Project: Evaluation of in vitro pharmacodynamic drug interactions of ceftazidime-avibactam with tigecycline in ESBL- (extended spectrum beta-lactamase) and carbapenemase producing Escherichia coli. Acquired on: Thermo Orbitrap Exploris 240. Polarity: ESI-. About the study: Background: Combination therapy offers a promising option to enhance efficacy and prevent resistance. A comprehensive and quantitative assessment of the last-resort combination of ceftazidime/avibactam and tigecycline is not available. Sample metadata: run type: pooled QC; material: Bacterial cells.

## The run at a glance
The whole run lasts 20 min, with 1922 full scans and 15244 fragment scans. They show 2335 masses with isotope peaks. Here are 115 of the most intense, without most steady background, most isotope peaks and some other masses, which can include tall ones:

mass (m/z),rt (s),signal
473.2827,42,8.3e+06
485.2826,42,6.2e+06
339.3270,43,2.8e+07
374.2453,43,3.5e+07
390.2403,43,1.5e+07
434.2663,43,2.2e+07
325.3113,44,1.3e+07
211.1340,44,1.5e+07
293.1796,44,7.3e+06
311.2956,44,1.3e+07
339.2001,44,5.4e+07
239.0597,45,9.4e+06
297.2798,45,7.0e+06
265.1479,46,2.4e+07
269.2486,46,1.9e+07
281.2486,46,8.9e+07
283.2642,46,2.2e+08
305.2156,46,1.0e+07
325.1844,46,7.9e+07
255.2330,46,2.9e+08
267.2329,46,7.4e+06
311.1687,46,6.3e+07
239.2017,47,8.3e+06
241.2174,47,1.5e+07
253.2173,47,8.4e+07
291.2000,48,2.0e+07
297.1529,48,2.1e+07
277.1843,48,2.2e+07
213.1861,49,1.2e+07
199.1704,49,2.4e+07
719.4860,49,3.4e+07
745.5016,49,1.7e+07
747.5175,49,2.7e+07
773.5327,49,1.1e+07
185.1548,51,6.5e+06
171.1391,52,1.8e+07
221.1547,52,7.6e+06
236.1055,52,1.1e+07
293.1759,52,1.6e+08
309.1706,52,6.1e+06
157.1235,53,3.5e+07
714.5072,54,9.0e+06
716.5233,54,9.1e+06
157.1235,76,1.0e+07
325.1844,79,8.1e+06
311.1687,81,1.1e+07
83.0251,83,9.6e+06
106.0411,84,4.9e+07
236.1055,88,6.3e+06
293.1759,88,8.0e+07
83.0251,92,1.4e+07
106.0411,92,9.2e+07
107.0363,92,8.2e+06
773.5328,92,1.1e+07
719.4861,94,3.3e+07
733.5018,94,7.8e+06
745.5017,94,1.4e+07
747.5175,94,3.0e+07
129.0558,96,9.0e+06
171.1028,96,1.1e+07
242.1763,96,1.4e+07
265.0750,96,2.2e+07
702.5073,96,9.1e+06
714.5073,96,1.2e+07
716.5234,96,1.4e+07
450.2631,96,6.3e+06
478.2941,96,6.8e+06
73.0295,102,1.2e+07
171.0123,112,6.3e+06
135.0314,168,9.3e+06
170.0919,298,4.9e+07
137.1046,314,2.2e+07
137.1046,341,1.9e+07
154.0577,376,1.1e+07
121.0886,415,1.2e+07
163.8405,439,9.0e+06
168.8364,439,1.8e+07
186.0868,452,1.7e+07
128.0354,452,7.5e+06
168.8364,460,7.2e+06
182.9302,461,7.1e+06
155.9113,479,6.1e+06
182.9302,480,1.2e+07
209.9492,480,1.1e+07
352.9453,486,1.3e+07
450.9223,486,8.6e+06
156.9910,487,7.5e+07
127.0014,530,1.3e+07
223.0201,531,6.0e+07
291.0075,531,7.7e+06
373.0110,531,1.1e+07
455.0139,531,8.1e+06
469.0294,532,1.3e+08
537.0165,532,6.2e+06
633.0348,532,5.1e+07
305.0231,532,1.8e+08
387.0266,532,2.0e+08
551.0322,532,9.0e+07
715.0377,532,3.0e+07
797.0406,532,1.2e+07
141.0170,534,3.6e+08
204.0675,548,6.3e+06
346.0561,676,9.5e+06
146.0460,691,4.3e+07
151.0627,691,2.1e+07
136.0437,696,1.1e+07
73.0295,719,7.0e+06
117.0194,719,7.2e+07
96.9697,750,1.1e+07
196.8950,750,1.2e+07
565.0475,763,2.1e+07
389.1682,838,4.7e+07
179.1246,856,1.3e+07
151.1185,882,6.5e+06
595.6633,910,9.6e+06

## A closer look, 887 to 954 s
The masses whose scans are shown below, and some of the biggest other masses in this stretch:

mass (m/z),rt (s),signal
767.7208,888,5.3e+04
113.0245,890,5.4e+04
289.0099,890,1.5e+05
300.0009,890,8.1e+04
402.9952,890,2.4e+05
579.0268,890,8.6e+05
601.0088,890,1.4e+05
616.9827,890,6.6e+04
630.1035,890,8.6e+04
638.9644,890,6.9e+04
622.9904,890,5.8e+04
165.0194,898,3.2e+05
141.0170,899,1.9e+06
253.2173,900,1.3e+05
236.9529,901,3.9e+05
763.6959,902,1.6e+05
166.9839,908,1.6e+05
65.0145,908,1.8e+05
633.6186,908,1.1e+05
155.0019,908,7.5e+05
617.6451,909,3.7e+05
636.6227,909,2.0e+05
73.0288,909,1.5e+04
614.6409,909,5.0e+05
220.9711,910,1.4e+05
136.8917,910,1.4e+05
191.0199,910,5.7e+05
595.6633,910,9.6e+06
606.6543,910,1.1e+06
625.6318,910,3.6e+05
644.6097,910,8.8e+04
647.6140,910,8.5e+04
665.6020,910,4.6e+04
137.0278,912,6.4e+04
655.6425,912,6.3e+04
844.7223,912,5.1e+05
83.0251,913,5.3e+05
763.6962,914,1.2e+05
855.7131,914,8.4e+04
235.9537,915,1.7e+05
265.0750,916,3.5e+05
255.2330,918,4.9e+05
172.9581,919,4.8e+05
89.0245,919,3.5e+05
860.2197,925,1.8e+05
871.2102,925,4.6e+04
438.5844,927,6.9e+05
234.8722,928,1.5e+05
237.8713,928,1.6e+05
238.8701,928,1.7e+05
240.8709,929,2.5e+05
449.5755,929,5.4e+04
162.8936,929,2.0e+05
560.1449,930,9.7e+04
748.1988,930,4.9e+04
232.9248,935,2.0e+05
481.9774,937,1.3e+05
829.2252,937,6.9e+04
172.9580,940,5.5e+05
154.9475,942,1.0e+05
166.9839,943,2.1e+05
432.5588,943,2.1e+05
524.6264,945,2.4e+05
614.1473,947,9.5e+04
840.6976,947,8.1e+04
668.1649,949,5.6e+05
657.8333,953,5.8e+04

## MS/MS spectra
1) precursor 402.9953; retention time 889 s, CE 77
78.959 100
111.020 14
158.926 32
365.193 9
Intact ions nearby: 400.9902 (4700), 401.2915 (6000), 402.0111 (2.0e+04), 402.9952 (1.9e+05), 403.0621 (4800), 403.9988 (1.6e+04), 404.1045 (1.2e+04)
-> Uridine 5'-diphosphate, O=c1ccn(C2OC(COP(=O)(O)OP(=O)(O)O)C(O)C2O)c(=O)[nH]1 or a close isomer (C9H14N2O12P2, [M-H]-). Estimated probability 0.97.
Peak formulas, by exact mass: 111.020 C4H3N2O2-; 78.959 O3P-
Chance of each structure for C9H14N2O12P2 [M-H]-: Uridine 5'-diphosphate, O=c1ccn(C2OC(COP(=O)(O)OP(=O)(O)O)C(O)C2O)c(=O)[nH]1: 0.44; something else: 0.56

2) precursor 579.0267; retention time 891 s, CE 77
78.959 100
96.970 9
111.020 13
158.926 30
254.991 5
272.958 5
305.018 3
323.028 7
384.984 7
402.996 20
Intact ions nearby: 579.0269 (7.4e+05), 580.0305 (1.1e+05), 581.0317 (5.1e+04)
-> Neutral formula C15H22N2O18P2 ([M-H]-); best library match Uridine 5'-diphosphoglucuronic acid, SMILES O=C(O)C1OC(OP(=O)(O)OP(=O)(O)OCC2OC(n3ccc(O)nc3=O)C(O)C2O)C(O)C(O)C1O. A positional isomer or stereoisomer could give the same spectrum.
Peak formulas, by exact mass: 402.996 C9H13N2O12P2-; 384.984 C9H11N2O11P2-; 323.028 C9H12N2O9P-; 305.018 C9H10N2O8P-; 254.991 C6H8O9P-; 111.020 C4H3N2O2-; 96.970 H2O4P-; 78.959 O3P-

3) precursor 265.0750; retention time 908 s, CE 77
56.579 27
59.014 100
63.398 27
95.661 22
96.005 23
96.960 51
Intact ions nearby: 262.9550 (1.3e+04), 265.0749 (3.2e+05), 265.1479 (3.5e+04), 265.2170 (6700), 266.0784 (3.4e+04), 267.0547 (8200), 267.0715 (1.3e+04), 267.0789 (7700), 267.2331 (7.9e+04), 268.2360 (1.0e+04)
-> Likely formula C10H18O6S ([M-H]-, ion C10H17O6S-). Estimated probability 0.72.
Peak formulas, by exact mass: 96.960 HO4S-; 96.005 C5H4S-•; 59.014 C2H3O2-

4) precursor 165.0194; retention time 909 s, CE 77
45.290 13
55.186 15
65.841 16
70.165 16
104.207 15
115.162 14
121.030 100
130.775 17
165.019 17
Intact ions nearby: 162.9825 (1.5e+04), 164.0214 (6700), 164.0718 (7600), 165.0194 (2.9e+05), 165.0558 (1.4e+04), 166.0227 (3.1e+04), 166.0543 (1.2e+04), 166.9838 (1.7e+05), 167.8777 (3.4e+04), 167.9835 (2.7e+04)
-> The ion is C8H5O4-. A better scan would help confirm this.

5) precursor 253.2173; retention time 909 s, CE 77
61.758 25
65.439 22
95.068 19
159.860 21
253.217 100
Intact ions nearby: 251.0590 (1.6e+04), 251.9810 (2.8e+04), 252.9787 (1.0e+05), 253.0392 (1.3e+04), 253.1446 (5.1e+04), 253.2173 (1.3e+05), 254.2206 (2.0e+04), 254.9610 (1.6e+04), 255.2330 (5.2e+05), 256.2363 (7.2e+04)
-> The ion is C16H29O2-. A better scan would help confirm this. The spectrum may be mixed.

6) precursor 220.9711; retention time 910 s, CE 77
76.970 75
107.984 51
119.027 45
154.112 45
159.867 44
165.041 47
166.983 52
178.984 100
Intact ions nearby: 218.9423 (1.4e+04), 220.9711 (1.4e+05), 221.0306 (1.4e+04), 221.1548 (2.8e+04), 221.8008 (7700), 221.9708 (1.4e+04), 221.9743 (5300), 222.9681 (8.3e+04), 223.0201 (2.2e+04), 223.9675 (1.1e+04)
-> Likely inorganic or metal-containing ion. Estimated probability 0.65.

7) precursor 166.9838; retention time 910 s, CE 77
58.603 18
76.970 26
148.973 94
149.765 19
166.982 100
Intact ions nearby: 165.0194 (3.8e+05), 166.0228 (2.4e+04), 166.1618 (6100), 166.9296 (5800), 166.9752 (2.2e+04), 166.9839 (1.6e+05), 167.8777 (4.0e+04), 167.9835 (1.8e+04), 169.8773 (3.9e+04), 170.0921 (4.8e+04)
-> Likely inorganic or metal-containing ion. Estimated probability 0.80.

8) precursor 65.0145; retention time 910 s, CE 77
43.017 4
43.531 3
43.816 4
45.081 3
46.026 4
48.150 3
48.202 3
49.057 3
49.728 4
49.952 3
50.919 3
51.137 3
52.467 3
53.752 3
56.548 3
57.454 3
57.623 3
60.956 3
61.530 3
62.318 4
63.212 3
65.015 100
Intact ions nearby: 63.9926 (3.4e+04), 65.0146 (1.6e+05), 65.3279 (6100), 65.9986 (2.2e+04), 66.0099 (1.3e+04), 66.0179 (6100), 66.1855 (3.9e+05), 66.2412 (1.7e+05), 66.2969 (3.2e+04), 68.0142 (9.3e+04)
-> Likely formula C3H2N2 ([M-H]-, ion C3HN2-).

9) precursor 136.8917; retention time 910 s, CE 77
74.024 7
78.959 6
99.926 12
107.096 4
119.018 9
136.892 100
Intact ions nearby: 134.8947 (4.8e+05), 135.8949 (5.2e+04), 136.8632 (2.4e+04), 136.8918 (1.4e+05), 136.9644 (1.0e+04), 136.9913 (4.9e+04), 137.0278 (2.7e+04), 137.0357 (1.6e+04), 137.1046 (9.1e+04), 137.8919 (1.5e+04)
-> Likely inorganic or metal-containing ion. A better scan would help confirm this. Estimated probability 0.78. The spectrum may be mixed.

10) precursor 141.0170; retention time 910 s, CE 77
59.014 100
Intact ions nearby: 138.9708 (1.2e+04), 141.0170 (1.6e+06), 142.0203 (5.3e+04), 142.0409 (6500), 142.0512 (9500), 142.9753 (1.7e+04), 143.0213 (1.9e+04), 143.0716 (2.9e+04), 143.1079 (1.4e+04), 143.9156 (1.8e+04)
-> Probably not a sample metabolite as such: salt cluster ion, C4H6O4Na-. A better scan would help confirm this. Estimated probability 0.95.

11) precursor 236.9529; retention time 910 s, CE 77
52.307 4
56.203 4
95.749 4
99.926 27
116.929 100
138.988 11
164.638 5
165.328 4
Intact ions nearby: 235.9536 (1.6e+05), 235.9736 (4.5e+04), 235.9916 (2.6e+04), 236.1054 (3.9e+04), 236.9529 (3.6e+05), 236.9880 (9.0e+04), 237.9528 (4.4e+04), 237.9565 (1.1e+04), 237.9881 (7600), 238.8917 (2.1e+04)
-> Likely inorganic or metal-containing ion. Estimated probability 0.80.

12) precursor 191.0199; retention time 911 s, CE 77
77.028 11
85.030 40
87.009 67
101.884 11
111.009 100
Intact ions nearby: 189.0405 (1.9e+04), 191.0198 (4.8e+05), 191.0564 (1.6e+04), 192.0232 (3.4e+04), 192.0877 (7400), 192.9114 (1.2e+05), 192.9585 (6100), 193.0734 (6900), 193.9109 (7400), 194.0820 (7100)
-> [M-H]- of C6H8O7; probably Citric acid, O=C(O)CC(O)(CC(=O)O)C(=O)O or a near isomer. Estimated probability 0.72. Class: Carboxylic acids and derivatives.
Peak formulas, by exact mass: 111.009 C5H3O3- loss of CH4O4; 87.009 C3H3O3-; 85.030 C4H5O2-
Chance of each structure for C6H8O7 [M-H]-: Citric acid, O=C(O)CC(O)(CC(=O)O)C(=O)O: 0.44; something else: 0.56

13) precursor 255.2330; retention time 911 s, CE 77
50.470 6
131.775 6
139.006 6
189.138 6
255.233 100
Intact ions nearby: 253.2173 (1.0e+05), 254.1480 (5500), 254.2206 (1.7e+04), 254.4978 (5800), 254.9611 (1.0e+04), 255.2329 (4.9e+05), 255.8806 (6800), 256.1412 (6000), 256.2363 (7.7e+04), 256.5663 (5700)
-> Tentative composition C16H31O2-. A better scan would help confirm this.

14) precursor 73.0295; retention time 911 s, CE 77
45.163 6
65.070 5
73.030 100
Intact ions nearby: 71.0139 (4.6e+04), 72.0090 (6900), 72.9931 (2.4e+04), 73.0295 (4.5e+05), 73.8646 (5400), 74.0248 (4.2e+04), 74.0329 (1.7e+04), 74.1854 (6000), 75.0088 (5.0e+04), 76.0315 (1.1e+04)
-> Tentative composition C3H5O2-. A better scan would help confirm this.

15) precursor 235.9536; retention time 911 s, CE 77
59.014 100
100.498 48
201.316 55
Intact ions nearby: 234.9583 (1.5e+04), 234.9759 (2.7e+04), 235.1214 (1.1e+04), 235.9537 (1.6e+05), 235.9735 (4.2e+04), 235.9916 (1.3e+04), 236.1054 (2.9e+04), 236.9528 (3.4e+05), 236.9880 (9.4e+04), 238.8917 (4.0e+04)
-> Likely inorganic or metal-containing ion. A better scan would help confirm this. Estimated probability 0.78.

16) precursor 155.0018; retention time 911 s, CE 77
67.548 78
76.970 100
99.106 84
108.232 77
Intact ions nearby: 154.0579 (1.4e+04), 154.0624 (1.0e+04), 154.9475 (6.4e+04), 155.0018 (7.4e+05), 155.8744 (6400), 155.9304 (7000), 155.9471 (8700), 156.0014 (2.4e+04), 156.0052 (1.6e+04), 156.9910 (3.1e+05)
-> The ion is C3H7O5S-. A better scan would help confirm this.

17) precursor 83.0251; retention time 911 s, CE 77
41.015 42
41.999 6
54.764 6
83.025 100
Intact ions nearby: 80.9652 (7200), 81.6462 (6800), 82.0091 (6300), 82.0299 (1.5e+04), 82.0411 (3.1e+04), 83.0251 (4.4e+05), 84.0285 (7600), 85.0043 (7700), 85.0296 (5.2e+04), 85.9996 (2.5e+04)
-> Likely formula C3H4N2O ([M-H]-, ion C3H3N2O-). Estimated probability 0.98.
Peak formulas, by exact mass: 83.025 C3H3N2O- precursor; 41.999 CNO- loss of C2H3N
Chance of each structure for C3H4N2O [M-H]-: N-cyanoacetamide, CC(=O)NC#N: 0.35; something else: 0.65

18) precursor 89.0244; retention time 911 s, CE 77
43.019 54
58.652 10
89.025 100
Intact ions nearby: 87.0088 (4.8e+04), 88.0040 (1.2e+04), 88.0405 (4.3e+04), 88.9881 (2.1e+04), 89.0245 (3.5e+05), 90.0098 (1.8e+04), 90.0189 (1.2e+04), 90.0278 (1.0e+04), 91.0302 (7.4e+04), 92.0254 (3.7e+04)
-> The ion is C3H5O3-. A better scan would help confirm this. Estimated probability 0.98.
Peak formulas, by exact mass: 89.025 C3H5O3- precursor; 43.019 C2H3O- loss of CH2O2

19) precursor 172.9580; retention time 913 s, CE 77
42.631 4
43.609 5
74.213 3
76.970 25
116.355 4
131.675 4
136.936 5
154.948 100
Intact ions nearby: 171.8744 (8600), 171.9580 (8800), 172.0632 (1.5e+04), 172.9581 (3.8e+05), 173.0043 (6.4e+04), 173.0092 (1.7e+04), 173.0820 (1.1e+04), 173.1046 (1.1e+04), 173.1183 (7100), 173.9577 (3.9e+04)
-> Tentative composition C2H5O5S2-. A better scan would help confirm this. Estimated probability 0.86.
Peak formulas, by exact mass: 154.948 C2H3O4S2- loss of H2O; 136.936 C2HO3S2- loss of 2 H2O; 76.970 CHO2S- loss of CH4O3S

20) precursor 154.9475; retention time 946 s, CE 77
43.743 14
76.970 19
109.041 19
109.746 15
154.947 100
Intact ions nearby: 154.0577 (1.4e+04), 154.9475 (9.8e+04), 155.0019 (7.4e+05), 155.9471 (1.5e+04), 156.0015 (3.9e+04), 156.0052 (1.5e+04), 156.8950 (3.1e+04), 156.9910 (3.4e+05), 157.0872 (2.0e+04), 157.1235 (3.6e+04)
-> Tentative composition C2H3O4S2-. A better scan would help confirm this. The spectrum may be mixed.

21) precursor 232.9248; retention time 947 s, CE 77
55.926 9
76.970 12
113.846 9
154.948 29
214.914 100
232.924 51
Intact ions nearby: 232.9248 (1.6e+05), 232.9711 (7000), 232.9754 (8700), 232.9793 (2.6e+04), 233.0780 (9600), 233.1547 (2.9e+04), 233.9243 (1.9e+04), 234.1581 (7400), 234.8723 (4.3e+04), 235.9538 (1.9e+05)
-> Likely inorganic or metal-containing ion. A better scan would help confirm this. Estimated probability 0.78.

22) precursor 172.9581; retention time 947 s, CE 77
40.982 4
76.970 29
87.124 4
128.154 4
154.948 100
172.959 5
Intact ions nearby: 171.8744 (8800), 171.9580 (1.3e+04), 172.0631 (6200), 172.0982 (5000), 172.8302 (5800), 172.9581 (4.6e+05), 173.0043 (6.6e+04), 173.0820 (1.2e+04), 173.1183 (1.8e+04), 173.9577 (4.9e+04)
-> Tentative composition C2H5O5S2-. This ion alone may not settle the call. Estimated probability 0.63.
Peak formulas, by exact mass: 172.959 C2H5O5S2- precursor; 154.948 C2H3O4S2- loss of H2O; 76.970 CHO2S- loss of CH4O3S

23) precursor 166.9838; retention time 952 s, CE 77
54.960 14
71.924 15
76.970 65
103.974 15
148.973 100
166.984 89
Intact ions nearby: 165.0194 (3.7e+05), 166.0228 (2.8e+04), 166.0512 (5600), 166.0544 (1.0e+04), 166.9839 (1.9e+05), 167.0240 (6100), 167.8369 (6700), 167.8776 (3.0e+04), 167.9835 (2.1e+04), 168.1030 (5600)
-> Likely inorganic or metal-containing ion. Estimated probability 0.65.

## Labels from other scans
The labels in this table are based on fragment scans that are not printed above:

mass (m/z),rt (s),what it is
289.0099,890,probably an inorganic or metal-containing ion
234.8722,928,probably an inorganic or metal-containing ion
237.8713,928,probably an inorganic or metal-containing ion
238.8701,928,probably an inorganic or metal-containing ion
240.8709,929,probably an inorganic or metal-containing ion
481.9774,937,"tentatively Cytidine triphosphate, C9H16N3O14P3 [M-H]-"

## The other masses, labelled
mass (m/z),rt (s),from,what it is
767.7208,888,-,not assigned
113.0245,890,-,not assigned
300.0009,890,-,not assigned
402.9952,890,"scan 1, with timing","Uridine 5'-diphosphate or an isomer, C9H14N2O12P2 [M-H]-, though it may just be an in-source fragment of the molecule that gives 579.0268 (putatively Uridine 5'-diphosphoglucuronic acid or an isomer)"
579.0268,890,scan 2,"putatively Uridine 5'-diphosphoglucuronic acid or an isomer, C15H22N2O18P2 [M-H]-"
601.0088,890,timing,probably [M+Na-2H]- of the molecule that gives 579.0268 (putatively Uridine 5'-diphosphoglucuronic acid or an isomer)
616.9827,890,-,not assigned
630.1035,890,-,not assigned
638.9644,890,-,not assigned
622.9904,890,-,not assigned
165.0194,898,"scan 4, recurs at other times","probably C8H5O4- (perhaps background, or a peak's tail)"
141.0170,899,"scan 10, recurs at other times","probably a salt cluster ion (perhaps background, or a peak's tail)"
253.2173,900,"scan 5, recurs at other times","probably C16H29O2- (the spectrum may be mixed) (perhaps background, or a peak's tail)"
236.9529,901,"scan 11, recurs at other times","probably an inorganic or metal-containing ion (perhaps background, or a peak's tail)"
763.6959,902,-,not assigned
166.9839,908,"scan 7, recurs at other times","probably an inorganic or metal-containing ion (perhaps background, or a peak's tail)"
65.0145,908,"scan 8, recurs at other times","probably C3H2N2 [M-H]- (perhaps background, or a peak's tail)"
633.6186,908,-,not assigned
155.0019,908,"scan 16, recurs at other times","probably C3H7O5S- (perhaps background, or a peak's tail)"
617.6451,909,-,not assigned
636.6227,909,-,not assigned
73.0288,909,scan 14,tentatively C3H5O2-
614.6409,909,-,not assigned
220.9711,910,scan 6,probably an inorganic or metal-containing ion
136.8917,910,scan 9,probably an inorganic or metal-containing ion
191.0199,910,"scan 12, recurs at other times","likely Citric acid or an isomer, C6H8O7 [M-H]- (perhaps background, or a peak's tail)"
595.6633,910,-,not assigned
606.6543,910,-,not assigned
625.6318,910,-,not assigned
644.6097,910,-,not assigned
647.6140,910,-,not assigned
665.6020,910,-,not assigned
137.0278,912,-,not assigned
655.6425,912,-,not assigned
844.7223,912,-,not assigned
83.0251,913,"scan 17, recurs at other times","probably C3H4N2O [M-H]- (perhaps background, or a peak's tail)"
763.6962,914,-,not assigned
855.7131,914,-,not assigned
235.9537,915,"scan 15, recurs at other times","probably an inorganic or metal-containing ion (perhaps background, or a peak's tail)"
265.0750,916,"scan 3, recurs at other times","probably C10H18O6S [M-H]- (perhaps background, or a peak's tail)"
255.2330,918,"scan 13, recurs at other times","tentatively C16H31O2- (perhaps background, or a peak's tail)"
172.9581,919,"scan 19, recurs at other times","tentatively C2H5O5S2- (perhaps background, or a peak's tail)"
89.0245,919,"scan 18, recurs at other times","probably C3H5O3- (perhaps background, or a peak's tail)"
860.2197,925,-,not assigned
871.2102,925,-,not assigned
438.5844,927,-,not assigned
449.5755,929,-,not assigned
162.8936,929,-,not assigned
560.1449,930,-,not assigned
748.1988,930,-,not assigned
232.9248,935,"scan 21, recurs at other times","probably an inorganic or metal-containing ion (perhaps background, or a peak's tail)"
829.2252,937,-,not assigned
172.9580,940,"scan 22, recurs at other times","tentatively C2H5O5S2- (perhaps background, or a peak's tail)"
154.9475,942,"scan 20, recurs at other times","tentatively C2H3O4S2- (the spectrum may be mixed) (perhaps background, or a peak's tail)"
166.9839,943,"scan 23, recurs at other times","probably an inorganic or metal-containing ion (perhaps background, or a peak's tail)"
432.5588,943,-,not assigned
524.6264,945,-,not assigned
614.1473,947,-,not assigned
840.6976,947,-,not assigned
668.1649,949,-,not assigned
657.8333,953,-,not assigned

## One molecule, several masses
- At 890 s, 2 masses probably come from one molecule, putatively Uridine 5'-diphosphoglucuronic acid or an isomer (C15H22N2O18P2): 579.0268 [M-H]- and 601.0088 [M+Na-2H]-.